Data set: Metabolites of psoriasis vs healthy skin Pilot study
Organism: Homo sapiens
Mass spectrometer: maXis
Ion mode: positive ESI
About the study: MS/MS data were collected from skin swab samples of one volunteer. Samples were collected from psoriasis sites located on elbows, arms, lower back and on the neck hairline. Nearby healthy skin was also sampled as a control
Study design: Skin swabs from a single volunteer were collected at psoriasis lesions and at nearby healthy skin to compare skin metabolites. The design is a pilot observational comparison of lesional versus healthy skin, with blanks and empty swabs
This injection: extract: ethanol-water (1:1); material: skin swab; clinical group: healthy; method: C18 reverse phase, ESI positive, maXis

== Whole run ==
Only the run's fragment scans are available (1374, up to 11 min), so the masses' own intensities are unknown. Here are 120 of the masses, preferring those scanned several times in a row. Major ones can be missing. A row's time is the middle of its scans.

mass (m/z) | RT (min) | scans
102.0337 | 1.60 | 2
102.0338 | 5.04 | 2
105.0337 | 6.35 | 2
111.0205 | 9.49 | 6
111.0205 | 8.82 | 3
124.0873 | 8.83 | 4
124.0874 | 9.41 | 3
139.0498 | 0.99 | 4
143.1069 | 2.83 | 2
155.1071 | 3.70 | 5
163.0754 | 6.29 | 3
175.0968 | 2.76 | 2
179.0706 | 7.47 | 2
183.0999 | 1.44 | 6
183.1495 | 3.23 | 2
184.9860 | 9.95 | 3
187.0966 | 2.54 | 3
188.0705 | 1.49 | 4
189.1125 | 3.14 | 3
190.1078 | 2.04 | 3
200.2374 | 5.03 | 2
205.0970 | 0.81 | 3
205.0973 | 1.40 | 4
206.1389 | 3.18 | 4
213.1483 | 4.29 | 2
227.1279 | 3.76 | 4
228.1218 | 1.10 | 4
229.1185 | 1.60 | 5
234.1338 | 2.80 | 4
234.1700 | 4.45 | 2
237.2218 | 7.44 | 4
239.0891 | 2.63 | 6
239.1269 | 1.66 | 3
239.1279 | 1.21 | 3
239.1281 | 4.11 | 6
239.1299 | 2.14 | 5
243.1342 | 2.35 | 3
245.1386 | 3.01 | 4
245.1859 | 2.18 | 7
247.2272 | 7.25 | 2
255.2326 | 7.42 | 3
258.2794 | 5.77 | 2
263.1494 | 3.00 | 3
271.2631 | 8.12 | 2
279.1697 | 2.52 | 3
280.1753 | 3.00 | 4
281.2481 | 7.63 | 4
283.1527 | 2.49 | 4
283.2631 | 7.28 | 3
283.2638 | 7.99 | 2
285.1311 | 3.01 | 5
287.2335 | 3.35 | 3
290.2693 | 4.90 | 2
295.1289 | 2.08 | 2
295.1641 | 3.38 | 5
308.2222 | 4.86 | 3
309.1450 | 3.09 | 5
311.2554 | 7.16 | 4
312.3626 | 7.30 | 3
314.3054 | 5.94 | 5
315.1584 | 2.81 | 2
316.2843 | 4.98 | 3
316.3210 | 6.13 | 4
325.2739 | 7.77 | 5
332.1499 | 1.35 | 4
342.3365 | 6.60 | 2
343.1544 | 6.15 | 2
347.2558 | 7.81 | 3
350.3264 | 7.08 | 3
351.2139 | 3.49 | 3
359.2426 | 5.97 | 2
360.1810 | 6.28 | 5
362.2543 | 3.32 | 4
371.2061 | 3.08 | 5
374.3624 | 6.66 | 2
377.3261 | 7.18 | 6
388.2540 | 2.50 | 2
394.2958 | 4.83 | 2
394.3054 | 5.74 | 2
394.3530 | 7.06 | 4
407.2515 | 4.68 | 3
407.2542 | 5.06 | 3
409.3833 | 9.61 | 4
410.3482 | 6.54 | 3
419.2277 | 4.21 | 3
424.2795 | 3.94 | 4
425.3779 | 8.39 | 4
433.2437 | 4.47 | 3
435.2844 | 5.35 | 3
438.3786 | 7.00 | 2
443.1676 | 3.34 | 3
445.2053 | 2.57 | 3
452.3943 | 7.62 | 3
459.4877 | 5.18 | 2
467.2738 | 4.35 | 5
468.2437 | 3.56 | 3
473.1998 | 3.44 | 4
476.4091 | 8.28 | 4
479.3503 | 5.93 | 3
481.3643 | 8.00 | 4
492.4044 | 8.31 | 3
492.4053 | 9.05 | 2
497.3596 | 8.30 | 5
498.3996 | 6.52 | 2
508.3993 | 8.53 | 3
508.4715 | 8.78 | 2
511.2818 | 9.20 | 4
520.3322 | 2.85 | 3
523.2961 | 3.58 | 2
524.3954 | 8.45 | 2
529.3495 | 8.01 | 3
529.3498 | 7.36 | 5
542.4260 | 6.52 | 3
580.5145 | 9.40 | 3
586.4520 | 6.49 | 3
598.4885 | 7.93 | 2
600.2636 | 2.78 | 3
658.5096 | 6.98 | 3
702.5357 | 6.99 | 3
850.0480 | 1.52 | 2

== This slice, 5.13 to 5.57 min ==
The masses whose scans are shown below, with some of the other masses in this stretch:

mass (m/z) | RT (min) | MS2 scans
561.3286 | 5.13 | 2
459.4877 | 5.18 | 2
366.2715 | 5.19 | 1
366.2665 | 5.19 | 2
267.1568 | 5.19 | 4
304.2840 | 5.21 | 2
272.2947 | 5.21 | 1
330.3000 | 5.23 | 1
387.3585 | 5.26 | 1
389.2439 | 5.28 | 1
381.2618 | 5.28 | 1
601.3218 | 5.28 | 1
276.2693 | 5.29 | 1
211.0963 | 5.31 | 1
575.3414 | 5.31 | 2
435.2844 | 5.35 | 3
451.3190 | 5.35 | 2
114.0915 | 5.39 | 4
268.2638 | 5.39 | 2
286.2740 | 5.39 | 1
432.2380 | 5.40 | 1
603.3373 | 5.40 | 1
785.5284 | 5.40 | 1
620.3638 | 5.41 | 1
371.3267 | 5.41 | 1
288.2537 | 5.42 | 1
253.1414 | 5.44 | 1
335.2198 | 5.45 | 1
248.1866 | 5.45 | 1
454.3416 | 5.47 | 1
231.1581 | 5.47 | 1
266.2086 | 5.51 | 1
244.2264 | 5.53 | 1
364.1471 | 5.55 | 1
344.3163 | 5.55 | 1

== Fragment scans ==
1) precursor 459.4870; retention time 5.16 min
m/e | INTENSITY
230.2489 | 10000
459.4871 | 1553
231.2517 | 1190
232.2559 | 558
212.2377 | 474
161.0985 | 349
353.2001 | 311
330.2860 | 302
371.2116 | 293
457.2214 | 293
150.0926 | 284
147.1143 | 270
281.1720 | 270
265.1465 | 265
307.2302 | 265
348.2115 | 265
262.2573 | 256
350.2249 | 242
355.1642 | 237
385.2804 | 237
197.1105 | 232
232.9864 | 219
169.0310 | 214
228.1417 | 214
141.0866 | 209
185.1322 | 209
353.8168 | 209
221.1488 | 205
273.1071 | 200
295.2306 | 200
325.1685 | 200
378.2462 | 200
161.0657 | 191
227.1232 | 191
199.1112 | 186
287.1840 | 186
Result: Tentative composition C28H63N2O2+.

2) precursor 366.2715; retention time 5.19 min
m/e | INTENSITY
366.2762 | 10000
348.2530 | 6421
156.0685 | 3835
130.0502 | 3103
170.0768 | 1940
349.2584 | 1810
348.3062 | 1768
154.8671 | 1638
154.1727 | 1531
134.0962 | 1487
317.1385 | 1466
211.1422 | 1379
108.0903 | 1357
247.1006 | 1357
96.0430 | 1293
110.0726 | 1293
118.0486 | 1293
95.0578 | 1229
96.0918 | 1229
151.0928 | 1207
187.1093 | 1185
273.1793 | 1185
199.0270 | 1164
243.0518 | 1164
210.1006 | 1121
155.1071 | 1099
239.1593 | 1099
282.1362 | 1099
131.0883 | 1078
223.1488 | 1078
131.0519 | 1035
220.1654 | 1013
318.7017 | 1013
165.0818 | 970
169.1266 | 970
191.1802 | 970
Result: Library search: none. No formula scored well. By mass alone: 155.1071 C9H15O2+, 134.0962 C9H12N+, 130.0502 C5H8NO3+.

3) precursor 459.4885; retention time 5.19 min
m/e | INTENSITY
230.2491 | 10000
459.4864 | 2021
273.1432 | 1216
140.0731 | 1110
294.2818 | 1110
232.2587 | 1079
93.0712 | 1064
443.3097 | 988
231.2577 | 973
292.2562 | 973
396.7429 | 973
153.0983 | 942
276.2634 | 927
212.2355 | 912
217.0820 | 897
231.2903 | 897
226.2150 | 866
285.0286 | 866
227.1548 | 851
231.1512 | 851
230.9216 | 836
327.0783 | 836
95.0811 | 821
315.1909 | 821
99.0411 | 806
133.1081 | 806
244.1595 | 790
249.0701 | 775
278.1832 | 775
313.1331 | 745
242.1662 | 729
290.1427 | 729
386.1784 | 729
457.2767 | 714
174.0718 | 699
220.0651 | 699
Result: Tentative composition C28H63N2O2+. This scan alone may not settle the call.

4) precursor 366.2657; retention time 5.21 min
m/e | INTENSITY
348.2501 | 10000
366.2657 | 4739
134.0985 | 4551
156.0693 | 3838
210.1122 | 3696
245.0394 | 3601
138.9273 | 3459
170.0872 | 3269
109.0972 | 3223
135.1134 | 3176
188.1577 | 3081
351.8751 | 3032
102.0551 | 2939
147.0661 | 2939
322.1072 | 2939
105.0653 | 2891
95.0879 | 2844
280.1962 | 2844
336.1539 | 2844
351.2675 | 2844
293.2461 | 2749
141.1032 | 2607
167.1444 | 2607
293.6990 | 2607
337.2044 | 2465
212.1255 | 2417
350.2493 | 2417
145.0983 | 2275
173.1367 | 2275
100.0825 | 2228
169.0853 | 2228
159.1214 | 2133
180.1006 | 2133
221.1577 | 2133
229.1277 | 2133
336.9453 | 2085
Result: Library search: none. No formula scored well. By mass alone: 105.0653 C3H9N2O2+, 102.0551 C4H8NO2+.

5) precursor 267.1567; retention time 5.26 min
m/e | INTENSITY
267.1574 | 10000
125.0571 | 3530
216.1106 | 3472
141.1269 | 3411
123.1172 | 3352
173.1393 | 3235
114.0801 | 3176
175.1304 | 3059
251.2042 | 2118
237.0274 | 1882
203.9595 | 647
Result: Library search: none. No formula scored well. By mass alone: 173.1393 C7H17N4O+, 123.1172 C9H15+.

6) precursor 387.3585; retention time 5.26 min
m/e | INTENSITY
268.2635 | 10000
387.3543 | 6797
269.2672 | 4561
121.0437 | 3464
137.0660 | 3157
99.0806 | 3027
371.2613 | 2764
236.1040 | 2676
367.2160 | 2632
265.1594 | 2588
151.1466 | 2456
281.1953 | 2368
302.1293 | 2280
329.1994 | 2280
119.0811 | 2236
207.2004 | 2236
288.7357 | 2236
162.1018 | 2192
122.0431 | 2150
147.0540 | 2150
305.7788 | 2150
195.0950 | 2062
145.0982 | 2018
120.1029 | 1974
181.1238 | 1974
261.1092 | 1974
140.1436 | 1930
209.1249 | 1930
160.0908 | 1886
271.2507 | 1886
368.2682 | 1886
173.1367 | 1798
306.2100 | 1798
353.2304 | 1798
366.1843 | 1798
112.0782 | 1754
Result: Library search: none. No formula scored well. By mass alone: 140.1436 C9H18N+, 119.0811 C4H11N2O2+, 99.0806 C6H11O+.

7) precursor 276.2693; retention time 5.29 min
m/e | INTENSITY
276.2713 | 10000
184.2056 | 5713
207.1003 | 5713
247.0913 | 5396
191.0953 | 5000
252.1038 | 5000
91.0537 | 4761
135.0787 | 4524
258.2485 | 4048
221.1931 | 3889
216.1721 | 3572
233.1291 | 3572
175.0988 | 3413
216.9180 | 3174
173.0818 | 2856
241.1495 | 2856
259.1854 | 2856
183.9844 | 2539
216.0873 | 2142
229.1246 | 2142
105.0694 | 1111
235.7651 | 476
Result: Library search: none. No formula scored well. By mass alone: 105.0694 C8H9+, 91.0537 C7H7+. Possible markers: 91.0537 (benzyl or tropylium).

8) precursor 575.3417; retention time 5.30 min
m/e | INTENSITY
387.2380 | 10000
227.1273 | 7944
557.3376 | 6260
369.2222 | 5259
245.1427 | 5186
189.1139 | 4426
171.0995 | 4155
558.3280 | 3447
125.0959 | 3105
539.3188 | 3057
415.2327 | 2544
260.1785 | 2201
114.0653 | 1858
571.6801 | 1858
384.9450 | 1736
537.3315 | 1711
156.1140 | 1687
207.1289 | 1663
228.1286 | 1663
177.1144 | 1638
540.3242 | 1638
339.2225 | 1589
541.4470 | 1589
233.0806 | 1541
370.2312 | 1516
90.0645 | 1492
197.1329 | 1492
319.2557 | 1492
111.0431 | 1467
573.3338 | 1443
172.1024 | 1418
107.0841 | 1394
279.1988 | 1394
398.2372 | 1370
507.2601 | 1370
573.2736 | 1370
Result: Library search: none. No formula scored well. Neutral losses: 2 H2O to 539.3188. By mass alone: 125.0959 C8H13O+.

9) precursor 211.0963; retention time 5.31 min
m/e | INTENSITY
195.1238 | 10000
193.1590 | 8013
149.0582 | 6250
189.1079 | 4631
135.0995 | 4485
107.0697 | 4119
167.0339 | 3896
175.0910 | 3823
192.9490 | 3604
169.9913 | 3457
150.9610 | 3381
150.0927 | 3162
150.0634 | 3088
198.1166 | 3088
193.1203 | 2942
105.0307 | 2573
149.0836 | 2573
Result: Tentative composition C11H15O4+. The call may need more than this one scan. Some main peaks are unassigned, so the spectrum may be mixed.

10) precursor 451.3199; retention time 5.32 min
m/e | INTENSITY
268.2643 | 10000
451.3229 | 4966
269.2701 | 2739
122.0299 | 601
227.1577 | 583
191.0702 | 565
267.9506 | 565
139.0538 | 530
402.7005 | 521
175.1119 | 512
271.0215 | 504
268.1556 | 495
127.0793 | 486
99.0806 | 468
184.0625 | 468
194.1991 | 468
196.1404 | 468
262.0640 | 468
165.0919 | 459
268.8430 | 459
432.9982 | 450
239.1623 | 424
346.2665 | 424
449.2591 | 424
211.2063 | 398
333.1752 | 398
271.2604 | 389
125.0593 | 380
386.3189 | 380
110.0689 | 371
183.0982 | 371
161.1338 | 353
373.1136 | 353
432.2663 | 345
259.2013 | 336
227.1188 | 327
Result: C22H47N2O5S+; most likely C22H46N2O5S as [M+H]+. No structure assigned.
Candidates for C22H46N2O5S [M+H]+, with the chance of each: CCCCCCCCCCCCCC(=O)NCCC[N+](C)(C)CC(O)CS(=O)(=O)[O-] (38%); not listed (62%)
Fragment ions: 451.3229 precursor; 268.2643 C17H34NO+; 227.1577 C12H23N2S+; 191.0702 C11H11O3+; 175.1119 C12H15O+; 165.0919 C10H13O2+; 99.0806 C6H11O+

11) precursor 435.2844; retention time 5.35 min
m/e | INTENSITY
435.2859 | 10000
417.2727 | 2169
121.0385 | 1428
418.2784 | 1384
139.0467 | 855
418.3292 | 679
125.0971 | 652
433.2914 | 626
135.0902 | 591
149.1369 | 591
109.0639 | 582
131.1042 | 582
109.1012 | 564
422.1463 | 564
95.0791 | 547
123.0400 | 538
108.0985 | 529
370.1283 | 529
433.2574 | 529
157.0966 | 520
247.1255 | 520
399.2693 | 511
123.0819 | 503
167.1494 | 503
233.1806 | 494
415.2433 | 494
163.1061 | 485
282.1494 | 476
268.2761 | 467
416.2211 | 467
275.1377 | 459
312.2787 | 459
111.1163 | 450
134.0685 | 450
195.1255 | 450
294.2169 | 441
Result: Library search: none. No formula scored well. Neutral losses: H2O to 417.2727. By mass alone: 111.1163 C8H15+, 109.1012 C8H13+.

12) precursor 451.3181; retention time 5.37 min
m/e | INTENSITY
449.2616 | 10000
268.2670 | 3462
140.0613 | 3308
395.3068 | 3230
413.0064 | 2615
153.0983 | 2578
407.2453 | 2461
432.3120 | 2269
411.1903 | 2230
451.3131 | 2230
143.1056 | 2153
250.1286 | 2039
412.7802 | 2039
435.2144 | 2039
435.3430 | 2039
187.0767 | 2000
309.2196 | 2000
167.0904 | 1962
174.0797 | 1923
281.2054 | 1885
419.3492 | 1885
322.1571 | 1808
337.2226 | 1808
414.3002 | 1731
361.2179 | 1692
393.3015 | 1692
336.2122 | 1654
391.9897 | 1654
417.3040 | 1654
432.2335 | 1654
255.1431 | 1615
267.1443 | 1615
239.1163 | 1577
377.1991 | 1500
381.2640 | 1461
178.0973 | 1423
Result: Tentative composition C22H47N2O5S+. This scan alone may not settle the call.

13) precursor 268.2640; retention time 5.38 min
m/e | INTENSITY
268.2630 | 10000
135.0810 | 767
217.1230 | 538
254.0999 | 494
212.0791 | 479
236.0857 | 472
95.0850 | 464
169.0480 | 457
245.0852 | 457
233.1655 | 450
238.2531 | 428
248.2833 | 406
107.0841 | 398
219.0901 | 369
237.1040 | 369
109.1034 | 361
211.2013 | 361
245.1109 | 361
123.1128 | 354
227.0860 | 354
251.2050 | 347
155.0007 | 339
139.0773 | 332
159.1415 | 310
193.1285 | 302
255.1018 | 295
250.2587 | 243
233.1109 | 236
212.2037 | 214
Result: Tentative composition C17H34NO+.

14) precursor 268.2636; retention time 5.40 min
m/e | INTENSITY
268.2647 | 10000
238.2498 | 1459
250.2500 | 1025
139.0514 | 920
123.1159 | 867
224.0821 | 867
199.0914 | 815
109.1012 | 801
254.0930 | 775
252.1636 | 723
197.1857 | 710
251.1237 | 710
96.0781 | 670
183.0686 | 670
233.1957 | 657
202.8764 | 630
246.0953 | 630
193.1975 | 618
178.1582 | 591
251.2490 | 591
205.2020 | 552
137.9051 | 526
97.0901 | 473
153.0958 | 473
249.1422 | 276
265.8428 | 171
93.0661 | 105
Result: Tentative composition C17H34NO+. Another ion of the same compound would help confirm this.

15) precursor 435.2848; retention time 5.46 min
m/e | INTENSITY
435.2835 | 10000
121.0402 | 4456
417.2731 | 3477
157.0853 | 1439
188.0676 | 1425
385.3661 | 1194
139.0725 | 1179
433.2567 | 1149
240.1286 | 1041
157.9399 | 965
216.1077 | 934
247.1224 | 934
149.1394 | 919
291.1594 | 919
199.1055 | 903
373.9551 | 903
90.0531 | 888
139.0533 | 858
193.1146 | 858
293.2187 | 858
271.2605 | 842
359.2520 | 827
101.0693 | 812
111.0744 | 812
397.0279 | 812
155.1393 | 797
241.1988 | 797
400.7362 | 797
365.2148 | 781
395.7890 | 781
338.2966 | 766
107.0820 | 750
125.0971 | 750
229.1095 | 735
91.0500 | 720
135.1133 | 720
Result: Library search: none. No formula scored well. Neutral losses: H2O to 417.2731. By mass alone: 149.1394 C5H17N4O+, 135.1133 C5H15N2O2+, 107.0820 C3H11N2O2+.

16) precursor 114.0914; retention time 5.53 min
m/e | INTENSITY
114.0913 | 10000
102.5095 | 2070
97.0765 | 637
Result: Ion formula C6H12NO+; adduct and structure open. This scan alone may not settle the call.

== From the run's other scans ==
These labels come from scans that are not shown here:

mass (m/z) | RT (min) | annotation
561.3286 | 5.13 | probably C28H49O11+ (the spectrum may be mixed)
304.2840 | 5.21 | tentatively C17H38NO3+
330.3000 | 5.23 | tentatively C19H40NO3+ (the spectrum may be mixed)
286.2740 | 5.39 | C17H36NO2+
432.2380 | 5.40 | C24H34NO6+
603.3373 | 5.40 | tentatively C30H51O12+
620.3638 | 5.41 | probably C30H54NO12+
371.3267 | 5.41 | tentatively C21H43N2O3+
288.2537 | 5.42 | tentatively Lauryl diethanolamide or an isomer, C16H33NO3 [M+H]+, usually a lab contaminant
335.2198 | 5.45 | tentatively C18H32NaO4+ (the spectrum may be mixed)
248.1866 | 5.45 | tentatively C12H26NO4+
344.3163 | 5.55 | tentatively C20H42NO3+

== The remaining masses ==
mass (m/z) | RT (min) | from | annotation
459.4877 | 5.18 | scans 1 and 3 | tentatively C28H63N2O2+
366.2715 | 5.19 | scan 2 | unassigned
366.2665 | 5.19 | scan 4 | unassigned
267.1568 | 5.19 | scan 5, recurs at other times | unassigned (perhaps background, or a peak's tail)
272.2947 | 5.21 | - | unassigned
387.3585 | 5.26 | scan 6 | unassigned
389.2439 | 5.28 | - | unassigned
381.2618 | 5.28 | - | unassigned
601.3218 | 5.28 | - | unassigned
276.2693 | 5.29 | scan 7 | unassigned
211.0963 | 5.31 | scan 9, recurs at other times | tentatively C11H15O4+ (the spectrum may be mixed) (perhaps background, or a peak's tail)
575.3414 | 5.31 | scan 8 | unassigned
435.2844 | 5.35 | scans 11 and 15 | unassigned
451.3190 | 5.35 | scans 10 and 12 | probably C22H46N2O5S [M+H]+
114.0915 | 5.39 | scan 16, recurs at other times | probably C6H12NO+ (perhaps background, or a peak's tail)
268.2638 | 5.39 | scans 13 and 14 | tentatively C17H34NO+
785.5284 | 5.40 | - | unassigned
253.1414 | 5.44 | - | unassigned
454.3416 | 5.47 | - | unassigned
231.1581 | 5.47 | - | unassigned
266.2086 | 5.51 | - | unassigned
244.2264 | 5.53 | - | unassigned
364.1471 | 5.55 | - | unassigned